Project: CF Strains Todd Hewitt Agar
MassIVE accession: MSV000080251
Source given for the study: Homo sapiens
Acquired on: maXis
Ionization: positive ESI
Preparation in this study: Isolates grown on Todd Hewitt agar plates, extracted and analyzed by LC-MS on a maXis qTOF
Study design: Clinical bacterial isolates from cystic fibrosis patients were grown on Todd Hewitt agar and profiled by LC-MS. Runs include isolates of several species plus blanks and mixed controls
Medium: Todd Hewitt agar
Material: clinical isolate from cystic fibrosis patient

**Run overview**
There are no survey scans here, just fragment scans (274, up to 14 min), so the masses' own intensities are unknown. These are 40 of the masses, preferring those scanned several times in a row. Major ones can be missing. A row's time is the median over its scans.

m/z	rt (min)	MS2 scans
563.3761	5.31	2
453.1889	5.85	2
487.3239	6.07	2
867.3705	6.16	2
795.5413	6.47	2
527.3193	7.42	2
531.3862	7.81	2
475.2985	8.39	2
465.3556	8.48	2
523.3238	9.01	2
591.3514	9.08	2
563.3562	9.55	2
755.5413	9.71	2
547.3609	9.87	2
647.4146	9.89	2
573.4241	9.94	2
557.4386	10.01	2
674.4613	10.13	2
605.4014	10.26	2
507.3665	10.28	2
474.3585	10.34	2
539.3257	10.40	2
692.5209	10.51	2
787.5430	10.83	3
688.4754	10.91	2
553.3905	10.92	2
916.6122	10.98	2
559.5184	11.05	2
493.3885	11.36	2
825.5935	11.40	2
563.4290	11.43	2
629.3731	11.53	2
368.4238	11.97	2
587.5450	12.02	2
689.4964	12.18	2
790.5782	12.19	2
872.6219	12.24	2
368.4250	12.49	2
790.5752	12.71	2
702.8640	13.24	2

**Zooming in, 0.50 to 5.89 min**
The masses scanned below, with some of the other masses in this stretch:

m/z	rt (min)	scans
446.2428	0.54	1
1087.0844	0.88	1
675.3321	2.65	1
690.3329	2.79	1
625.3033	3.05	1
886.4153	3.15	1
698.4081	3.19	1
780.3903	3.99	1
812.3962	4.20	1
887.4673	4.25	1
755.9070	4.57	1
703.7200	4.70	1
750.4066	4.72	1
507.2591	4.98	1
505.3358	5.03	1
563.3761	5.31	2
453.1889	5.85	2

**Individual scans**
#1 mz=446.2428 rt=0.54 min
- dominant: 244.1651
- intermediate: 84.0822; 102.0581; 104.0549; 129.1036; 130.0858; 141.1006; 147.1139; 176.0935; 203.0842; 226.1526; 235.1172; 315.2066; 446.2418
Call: Likely formula C19H35N5O5S ([M+H]+, ion C19H36N5O5S+). Likely class: Polypeptides. A better scan would help confirm this.
Peaks:
m/z 130.0858 C6H12NO2+
m/z 176.0935 C8H10N5+
m/z 226.1526 C11H20N3O2+
m/z 235.1172 C11H15N4O2+
m/z 244.1651 C11H22N3O3+
m/z 315.2066 C16H31N2O2S+
m/z 446.2418 C19H36N5O5S+ (precursor)
Ranked candidates for C19H35N5O5S [M+H]+:
CSCCC(N)C(=O)NC(C)C(=O)N1CCCC1C(=O)NC(CCCCN)C(=O)O (in silico) (0.19)
other (0.81)

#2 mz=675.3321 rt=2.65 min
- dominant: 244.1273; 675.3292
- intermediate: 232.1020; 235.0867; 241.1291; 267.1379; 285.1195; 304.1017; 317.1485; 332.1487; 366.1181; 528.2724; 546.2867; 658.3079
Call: Losses from the precursor: C5H7NO3 to 546.2867.

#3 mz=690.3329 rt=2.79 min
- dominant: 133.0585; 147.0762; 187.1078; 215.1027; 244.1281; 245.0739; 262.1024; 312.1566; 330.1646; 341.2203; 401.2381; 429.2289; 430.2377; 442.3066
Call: Tentative composition C28H48N7O13+. A better scan would help confirm this.
Peaks:
m/z 147.0762 C5H11N2O3+
m/z 187.1078 C8H15N2O3+
m/z 341.2203 C21H29N2O2+
m/z 442.3066 C26H40N3O3+

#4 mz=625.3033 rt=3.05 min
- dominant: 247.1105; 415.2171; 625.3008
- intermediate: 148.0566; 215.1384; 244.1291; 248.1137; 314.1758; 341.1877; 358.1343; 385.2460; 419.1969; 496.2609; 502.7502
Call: Losses from the precursor: C5H7NO3 to 496.2609.

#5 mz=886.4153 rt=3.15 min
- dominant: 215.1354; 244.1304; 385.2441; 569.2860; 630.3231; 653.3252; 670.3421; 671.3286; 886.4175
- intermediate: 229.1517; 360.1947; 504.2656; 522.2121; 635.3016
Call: Likely formula C37H59N9O16 ([M+H]+, ion C37H60N9O16+). A better scan would help confirm this.

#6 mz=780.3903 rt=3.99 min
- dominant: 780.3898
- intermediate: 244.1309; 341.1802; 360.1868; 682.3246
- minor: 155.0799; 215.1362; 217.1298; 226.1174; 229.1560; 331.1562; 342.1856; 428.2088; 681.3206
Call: Likely formula C37H55N7O10 ([M+Na]+, ion C37H55N7NaO10+). Another ion of the same compound would help confirm this.
Peaks:
m/z 215.1362 C8H20N2NaO3+
m/z 226.1174 C10H16N3O3+
m/z 780.3898 C37H55N7NaO10+ (precursor)

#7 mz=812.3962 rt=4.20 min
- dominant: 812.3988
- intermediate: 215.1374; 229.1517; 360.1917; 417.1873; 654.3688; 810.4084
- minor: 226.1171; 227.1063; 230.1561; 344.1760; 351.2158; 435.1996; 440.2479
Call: Tentative composition C41H55N7NaO9+. Another ion of the same compound would help confirm this.
Peaks:
m/z 227.1063 C15H15O2+
m/z 229.1517 C9H22N2NaO3+
m/z 230.1561 C7H21N5NaO2+
m/z 812.3988 C41H55N7NaO9+ (precursor)

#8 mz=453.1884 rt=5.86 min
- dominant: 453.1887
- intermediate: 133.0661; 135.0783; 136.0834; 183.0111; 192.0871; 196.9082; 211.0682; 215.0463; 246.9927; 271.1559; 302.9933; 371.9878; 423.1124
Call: Tentative composition C24H30NaO7+. Another ion of the same compound would help confirm this.

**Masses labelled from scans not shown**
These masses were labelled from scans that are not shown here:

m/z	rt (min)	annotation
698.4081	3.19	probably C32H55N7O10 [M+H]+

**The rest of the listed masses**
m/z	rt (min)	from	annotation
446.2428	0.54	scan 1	probably C19H35N5O5S [M+H]+
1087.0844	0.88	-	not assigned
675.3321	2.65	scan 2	not assigned
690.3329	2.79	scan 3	tentatively C28H48N7O13+
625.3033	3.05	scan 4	not assigned
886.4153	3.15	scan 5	probably C37H59N9O16 [M+H]+
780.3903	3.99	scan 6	probably C37H55N7O10 [M+Na]+
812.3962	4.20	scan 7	tentatively C41H55N7NaO9+
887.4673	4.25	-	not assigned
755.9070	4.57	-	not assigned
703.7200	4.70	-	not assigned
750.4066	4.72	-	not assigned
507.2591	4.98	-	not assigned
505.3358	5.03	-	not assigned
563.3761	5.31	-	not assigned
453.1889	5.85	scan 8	tentatively C24H30NaO7+